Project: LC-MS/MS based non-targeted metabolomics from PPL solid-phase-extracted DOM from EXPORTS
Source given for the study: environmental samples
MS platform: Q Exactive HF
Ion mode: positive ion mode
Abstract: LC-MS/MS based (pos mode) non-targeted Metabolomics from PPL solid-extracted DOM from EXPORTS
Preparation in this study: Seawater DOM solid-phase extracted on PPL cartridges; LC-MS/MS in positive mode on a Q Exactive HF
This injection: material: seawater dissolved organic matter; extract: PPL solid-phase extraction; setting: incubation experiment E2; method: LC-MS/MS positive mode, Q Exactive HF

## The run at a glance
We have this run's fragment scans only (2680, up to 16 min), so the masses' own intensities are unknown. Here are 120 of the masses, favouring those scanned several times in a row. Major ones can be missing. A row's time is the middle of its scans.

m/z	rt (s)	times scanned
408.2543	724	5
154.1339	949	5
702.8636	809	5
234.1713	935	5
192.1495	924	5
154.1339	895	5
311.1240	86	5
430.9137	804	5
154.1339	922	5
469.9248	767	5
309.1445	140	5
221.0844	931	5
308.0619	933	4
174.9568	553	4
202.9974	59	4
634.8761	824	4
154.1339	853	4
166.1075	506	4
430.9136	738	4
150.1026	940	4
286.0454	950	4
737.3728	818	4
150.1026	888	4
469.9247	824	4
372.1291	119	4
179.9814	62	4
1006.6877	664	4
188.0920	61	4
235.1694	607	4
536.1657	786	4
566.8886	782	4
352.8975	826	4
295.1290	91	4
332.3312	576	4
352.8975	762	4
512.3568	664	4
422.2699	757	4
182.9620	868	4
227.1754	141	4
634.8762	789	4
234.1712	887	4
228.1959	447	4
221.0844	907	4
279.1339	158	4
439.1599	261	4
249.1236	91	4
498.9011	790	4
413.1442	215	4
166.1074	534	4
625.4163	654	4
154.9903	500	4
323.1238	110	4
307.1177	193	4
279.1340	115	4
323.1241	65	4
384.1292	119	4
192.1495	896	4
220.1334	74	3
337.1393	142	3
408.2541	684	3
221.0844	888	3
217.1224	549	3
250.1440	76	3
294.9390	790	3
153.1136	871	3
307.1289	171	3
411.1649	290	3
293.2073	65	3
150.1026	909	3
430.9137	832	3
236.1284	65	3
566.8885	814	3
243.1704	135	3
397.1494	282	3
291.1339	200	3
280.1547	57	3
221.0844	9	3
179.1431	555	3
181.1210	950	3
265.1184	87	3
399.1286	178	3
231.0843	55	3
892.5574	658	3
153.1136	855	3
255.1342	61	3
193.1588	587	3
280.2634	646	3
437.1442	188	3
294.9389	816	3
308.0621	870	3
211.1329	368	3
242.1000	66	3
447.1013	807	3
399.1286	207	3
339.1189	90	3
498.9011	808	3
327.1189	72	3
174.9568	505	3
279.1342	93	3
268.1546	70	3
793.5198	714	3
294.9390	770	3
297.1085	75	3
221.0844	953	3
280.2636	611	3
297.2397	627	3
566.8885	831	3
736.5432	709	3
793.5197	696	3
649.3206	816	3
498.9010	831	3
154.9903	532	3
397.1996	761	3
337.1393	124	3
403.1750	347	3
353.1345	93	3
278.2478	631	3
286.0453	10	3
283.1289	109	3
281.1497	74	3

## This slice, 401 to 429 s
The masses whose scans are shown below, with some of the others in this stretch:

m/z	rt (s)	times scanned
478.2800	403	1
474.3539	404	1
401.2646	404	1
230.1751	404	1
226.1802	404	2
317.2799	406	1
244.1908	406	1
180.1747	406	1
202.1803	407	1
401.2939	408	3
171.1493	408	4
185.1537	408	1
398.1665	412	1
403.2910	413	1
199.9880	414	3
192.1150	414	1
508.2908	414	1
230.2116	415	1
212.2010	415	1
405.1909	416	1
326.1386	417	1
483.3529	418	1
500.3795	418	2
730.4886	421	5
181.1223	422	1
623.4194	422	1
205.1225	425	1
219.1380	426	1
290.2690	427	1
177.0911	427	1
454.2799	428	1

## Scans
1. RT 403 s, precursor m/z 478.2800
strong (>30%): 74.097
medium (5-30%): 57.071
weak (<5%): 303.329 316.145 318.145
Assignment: Fragments with one fitting formula: 74.097 C4H12N+. Ranked ion formulas (unconfirmed): C26H40NO7+, score 0.44. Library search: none.

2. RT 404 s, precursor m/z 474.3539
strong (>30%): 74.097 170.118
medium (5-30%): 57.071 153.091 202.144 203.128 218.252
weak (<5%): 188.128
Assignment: Best ion formula, uncertain: C24H48N3O6+. Another ion of the same compound would help confirm this. Estimated probability 0.82.
Peak formulas, by exact mass:
57.071: C4H9+
74.097: C4H12N+
153.091: C9H13O2+
170.118: C9H16NO2+
202.144: C10H20NO3+
203.128: C10H19O4+

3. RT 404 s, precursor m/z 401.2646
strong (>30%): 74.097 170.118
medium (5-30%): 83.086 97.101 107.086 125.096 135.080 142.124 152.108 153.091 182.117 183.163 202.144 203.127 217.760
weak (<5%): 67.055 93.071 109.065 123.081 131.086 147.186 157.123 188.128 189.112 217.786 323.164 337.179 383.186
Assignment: Best ion formula, uncertain: C20H37N2O6+. Estimated probability 0.51.
Peak formulas, by exact mass:
74.097: C4H12N+
83.086: C6H11+
93.071: C7H9+
97.101: C7H13+
107.086: C8H11+
125.096: C8H13O+
135.080: C9H11O+
142.124: C8H16NO+
152.108: C9H14NO+
153.091: C9H13O2+
170.118: C9H16NO2+
182.117: C10H16NO2+
188.128: C9H18NO3+
202.144: C10H20NO3+ (loss of C10H17NO3)
203.127: C10H19O4+ (loss of C10H18N2O2)

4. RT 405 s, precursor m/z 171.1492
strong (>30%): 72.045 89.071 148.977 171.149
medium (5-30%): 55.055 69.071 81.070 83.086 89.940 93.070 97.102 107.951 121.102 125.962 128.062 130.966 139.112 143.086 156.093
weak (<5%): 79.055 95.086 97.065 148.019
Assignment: [M+H]+ of C9H18N2O; best candidate, uncertain: 3-Cyclohexyl-1,1-dimethylurea, CN(C)C(=O)NC1CCCCC1. Estimated probability 0.54.
Chance of each structure for C9H18N2O [M+H]+:
3-Cyclohexyl-1,1-dimethylurea, CN(C)C(=O)NC1CCCCC1 (54%)
something else (46%)
Peak formulas, by exact mass:
55.055: C4H7+ (loss of C5H12N2O)
69.071: C5H9+ (loss of C4H10N2O)
72.045: C3H6NO+ (loss of C6H13N)
81.070: C6H9+ (loss of C3H10N2O)
83.086: C6H11+ (loss of C3H8N2O)
89.071: C3H9N2O+ (loss of C6H10)
93.070: C7H9+
97.102: C7H13+ (loss of C2H6N2O)
171.149: precursor

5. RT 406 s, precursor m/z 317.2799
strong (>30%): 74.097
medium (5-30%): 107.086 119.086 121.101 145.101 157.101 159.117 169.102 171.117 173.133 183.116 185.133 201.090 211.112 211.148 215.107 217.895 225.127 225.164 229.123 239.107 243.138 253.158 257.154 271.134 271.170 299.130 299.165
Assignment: Fragments with one fitting formula: 107.086 C8H11+, 74.097 C4H12N+. Ranked ion formulas (unconfirmed): C17H37N2O3+, score 0.26. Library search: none.

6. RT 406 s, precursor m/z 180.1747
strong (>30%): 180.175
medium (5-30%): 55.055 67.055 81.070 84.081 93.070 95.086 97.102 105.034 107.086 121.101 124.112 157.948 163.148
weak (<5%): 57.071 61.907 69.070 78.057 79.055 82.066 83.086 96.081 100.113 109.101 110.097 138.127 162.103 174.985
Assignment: Ion formula C12H22N+; adduct and structure open. Possibly formed in the source. Estimated probability 1.00.
Peak formulas, by exact mass:
55.055: C4H7+ (loss of C8H15N)
57.071: C4H9+ (loss of C8H13N)
67.055: C5H7+ (loss of C7H15N)
69.070: C5H9+ (loss of C7H13N)
79.055: C6H7+ (loss of C6H15N)
81.070: C6H9+ (loss of C6H13N)
82.066: C5H8N+ (loss of C7H14)
83.086: C6H11+ (loss of C6H11N)
84.081: C5H10N+ (loss of C7H12)
93.070: C7H9+ (loss of C5H13N)
95.086: C7H11+ (loss of C5H11N)
96.081: C6H10N+ (loss of C6H12)
97.102: C7H13+ (loss of C5H9N)
100.113: C6H14N+ (loss of C6H8)
107.086: C8H11+ (loss of C4H11N)
109.101: C8H13+ (loss of C4H9N)
110.097: C7H12N+ (loss of C5H10)
121.101: C9H13+ (loss of C3H9N)
124.112: C8H14N+ (loss of C4H8)
138.127: C9H16N+ (loss of C3H6)
163.148: C12H19+ (loss of NH3)
180.175: precursor

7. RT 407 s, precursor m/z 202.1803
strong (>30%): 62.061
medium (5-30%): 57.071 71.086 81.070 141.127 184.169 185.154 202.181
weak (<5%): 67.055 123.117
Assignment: [M+H]+ of C11H23NO2; best candidate, uncertain: N-(2-hydroxyethyl)nonanamide, CCCCCCCCC(=O)NCCO. Estimated probability 0.68. Likely class: Organonitrogen compounds.
Chance of each structure for C11H23NO2 [M+H]+:
N-(2-hydroxyethyl)nonanamide, CCCCCCCCC(=O)NCCO (68%)
something else (32%)
Peak formulas, by exact mass:
57.071: C4H9+ (loss of C7H15NO2)
62.061: C2H8NO+ (loss of C9H16O)
67.055: C5H7+
71.086: C5H11+ (loss of C6H13NO2)
81.070: C6H9+
141.127: C9H17O+ (loss of C2H7NO)
184.169: C11H22NO+ (loss of H2O)
185.154: C11H21O2+ (loss of NH3)
202.181: precursor

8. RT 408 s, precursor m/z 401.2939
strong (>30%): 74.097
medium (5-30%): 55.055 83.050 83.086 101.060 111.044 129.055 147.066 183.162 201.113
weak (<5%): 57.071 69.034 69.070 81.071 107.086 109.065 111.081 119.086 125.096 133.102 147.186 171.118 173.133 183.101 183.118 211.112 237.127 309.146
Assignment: Fragments with one fitting formula: 147.066 C6H11O4+, 129.055 C6H9O3+, 111.044 C6H7O2+, 101.060 C5H9O2+, 83.086 C6H11+, 74.097 C4H12N+. Formula: undetermined. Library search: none.

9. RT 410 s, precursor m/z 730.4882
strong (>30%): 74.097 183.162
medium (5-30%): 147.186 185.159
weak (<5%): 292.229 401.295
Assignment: Fragments with one fitting formula: 74.097 C4H12N+. Ranked ion formulas (unconfirmed): C42H68NO9+, score 0.27. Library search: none.

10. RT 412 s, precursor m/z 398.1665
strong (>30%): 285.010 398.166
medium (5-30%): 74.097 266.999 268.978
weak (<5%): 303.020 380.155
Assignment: Reads as siloxane background ion. Estimated probability 0.95.

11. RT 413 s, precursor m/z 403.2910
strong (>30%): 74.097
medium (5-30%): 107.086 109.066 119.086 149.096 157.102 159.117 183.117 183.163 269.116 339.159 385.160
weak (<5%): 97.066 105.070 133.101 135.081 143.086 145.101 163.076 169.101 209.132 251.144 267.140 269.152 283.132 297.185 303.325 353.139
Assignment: Fragments with one fitting formula: 159.117 C12H15+, 157.102 C12H13+, 149.096 C10H13O+, 119.086 C9H11+, 107.086 C8H11+, 74.097 C4H12N+. Formula: undetermined. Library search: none.

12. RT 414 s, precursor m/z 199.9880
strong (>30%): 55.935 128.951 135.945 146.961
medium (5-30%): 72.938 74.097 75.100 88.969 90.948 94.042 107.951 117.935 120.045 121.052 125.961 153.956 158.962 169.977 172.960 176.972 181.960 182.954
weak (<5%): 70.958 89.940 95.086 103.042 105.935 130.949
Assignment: Reads as inorganic or metal-containing ion. Estimated probability 0.80.

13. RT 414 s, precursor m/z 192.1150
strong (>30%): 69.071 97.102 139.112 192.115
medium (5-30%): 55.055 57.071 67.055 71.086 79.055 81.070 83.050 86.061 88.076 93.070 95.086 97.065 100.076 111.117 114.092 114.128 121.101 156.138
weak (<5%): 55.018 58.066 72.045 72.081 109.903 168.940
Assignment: Mass differences fit HCl to 156.138. Fragments with one fitting formula: 139.112 C9H15O+, 121.101 C9H13+, 114.128 C7H16N+, 114.092 C6H12NO+, 111.117 C8H15+, 100.076 C5H10NO+, 97.102 C7H13+, 97.065 C6H9O+, 95.086 C7H11+, 93.070 C7H9+, 88.076 C4H10NO+, 86.061 C4H8NO+, 83.050 C5H7O+, 81.070 C6H9+, 79.055 C6H7+, 72.081 C4H10N+, 71.086 C5H11+, 69.071 C5H9+, 55.018 C3H3O+. Formula: undetermined. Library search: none.

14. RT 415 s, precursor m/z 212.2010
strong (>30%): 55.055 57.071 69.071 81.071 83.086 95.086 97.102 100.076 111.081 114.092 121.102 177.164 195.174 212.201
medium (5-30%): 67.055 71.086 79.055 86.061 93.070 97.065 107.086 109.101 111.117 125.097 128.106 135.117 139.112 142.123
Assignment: Ion formula C13H26NO+; adduct and structure open. Estimated probability 1.00.
Peak formulas, by exact mass:
55.055: C4H7+ (loss of C9H19NO)
57.071: C4H9+ (loss of C9H17NO)
67.055: C5H7+ (loss of C8H19NO)
69.071: C5H9+ (loss of C8H17NO)
71.086: C5H11+ (loss of C8H15NO)
79.055: C6H7+
81.071: C6H9+ (loss of C7H17NO)
83.086: C6H11+ (loss of C7H15NO)
86.061: C4H8NO+ (loss of C9H18)
93.070: C7H9+
95.086: C7H11+ (loss of C6H15NO)
97.065: C6H9O+ (loss of C7H17N)
97.102: C7H13+ (loss of C6H13NO)
100.076: C5H10NO+ (loss of C8H16)
107.086: C8H11+
109.101: C8H13+ (loss of C5H13NO)
111.081: C7H11O+ (loss of C6H15N)
111.117: C8H15+ (loss of C5H11NO)
114.092: C6H12NO+ (loss of C7H14)
125.097: C8H13O+ (loss of C5H13N)
128.106: C7H14NO+ (loss of C6H12)
135.117: C10H15+
139.112: C9H15O+ (loss of C4H11N)
142.123: C8H16NO+ (loss of C5H10)
177.164: C13H21+ (loss of H2O + NH3)
195.174: C13H23O+ (loss of NH3)
212.201: precursor

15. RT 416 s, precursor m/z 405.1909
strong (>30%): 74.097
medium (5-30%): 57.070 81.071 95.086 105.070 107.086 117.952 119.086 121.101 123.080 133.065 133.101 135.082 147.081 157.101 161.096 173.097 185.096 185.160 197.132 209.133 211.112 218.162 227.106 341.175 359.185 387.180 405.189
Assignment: Likely formula C22H28O7 ([M+H]+, ion C22H29O7+). Much of the strong signal is not assigned to this ion.

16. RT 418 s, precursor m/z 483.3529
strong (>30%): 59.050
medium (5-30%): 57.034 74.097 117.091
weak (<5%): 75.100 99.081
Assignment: [M+H]+ of C24H50O9; probably PPG (8), CC(O)COC(C)COC(C)COC(C)COC(C)COC(C)COC(C)COC(C)CO or a near isomer. Estimated probability 0.78.
Chance of each structure for C24H50O9 [M+H]+:
PPG (8), CC(O)COC(C)COC(C)COC(C)COC(C)COC(C)COC(C)COC(C)CO (43%)
CC(O)COC(C)COC(C)COC(C)COCC(C)OCC(C)OCC(C)OCC(C)O (6%)
something else (51%)
Peak formulas, by exact mass:
57.034: C3H5O+
59.050: C3H7O+
117.091: C6H13O2+

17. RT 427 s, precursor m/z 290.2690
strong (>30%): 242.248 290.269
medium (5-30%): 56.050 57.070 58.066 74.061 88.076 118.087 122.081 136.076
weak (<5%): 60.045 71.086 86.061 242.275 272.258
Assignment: Likely formula C16H35NO3 ([M+H]+, ion C16H36NO3+). Estimated probability 0.89.
Chance of each structure for C16H35NO3 [M+H]+:
N,N-bis(2-hydroxyethyl)dodecan-1-amine oxide, CCCCCCCCCCCC[N+]([O-])(CCO)CCO (49%)
something else (51%)
Peak formulas, by exact mass:
56.050: C3H6N+
57.070: C4H9+
58.066: C3H8N+
60.045: C2H6NO+
71.086: C5H11+
74.061: C3H8NO+
88.076: C4H10NO+
118.087: C5H12NO2+ (loss of C11H24O)
122.081: C4H12NO3+ (loss of C12H24)
242.248: C15H32NO+ (loss of CH4O2)
290.269: precursor

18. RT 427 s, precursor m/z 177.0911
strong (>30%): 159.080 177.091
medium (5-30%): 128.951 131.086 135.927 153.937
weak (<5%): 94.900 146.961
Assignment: Likely formula C11H12O2 ([M+H]+, ion C11H13O2+). Estimated probability 0.85.
Peak formulas, by exact mass:
131.086: C10H11+ (loss of CH2O2)
159.080: C11H11O+ (loss of H2O)
177.091: precursor

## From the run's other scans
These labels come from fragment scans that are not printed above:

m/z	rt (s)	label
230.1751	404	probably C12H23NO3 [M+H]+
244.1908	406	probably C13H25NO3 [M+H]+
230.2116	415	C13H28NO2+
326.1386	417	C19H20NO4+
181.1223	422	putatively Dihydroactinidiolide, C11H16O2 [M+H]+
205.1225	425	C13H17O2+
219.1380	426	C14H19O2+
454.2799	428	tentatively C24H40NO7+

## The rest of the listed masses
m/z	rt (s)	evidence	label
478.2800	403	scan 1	unknown
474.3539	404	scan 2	tentatively C24H48N3O6+
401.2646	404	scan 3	tentatively C20H37N2O6+
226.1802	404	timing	probably [M+H-H2O]+ of the molecule that gives 244.1908 (C13H25NO3)
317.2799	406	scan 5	unknown
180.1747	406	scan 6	C12H22N+
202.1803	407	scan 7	tentatively N-(2-hydroxyethyl)nonanamide, C11H23NO2 [M+H]+
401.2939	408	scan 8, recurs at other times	unknown (perhaps background, or a peak's tail)
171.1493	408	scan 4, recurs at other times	tentatively 3-Cyclohexyl-1,1-dimethylurea, C9H18N2O [M+H]+ (perhaps background, or a peak's tail)
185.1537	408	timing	probably [M+H-NH3]+ of the molecule that gives 202.1803 (tentatively N-(2-hydroxyethyl)nonanamide)
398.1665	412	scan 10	probably a siloxane background ion
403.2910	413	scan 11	unknown
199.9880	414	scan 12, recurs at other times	probably an inorganic or metal-containing ion (perhaps background, or a peak's tail)
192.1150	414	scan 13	unknown
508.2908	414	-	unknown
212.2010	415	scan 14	C13H26NO+
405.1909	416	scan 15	probably C22H28O7 [M+H]+ (the spectrum may be mixed)
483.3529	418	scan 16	likely PPG (8) or an isomer, C24H50O9 [M+H]+, usually a lab contaminant
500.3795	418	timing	probably [M+NH4]+ of the molecule that gives 483.3529 (likely PPG (8) or an isomer), usually a lab contaminant
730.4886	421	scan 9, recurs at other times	unknown (perhaps background, or a peak's tail)
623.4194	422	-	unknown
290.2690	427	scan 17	probably C16H35NO3 [M+H]+
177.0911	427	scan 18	probably C11H12O2 [M+H]+

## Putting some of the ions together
- At 406 s, 2 masses probably come from one molecule, C13H25NO3: 244.1908 [M+H]+ and 226.1802 [M+H-H2O]+.
- At 407 s, 2 masses probably come from one molecule, tentatively N-(2-hydroxyethyl)nonanamide (C11H23NO2): 202.1803 [M+H]+ and 185.1537 [M+H-NH3]+.
- At 418 s, 2 masses probably come from one molecule, likely PPG (8) or an isomer (C24H50O9), usually a lab contaminant: 483.3529 [M+H]+ and 500.3795 [M+NH4]+.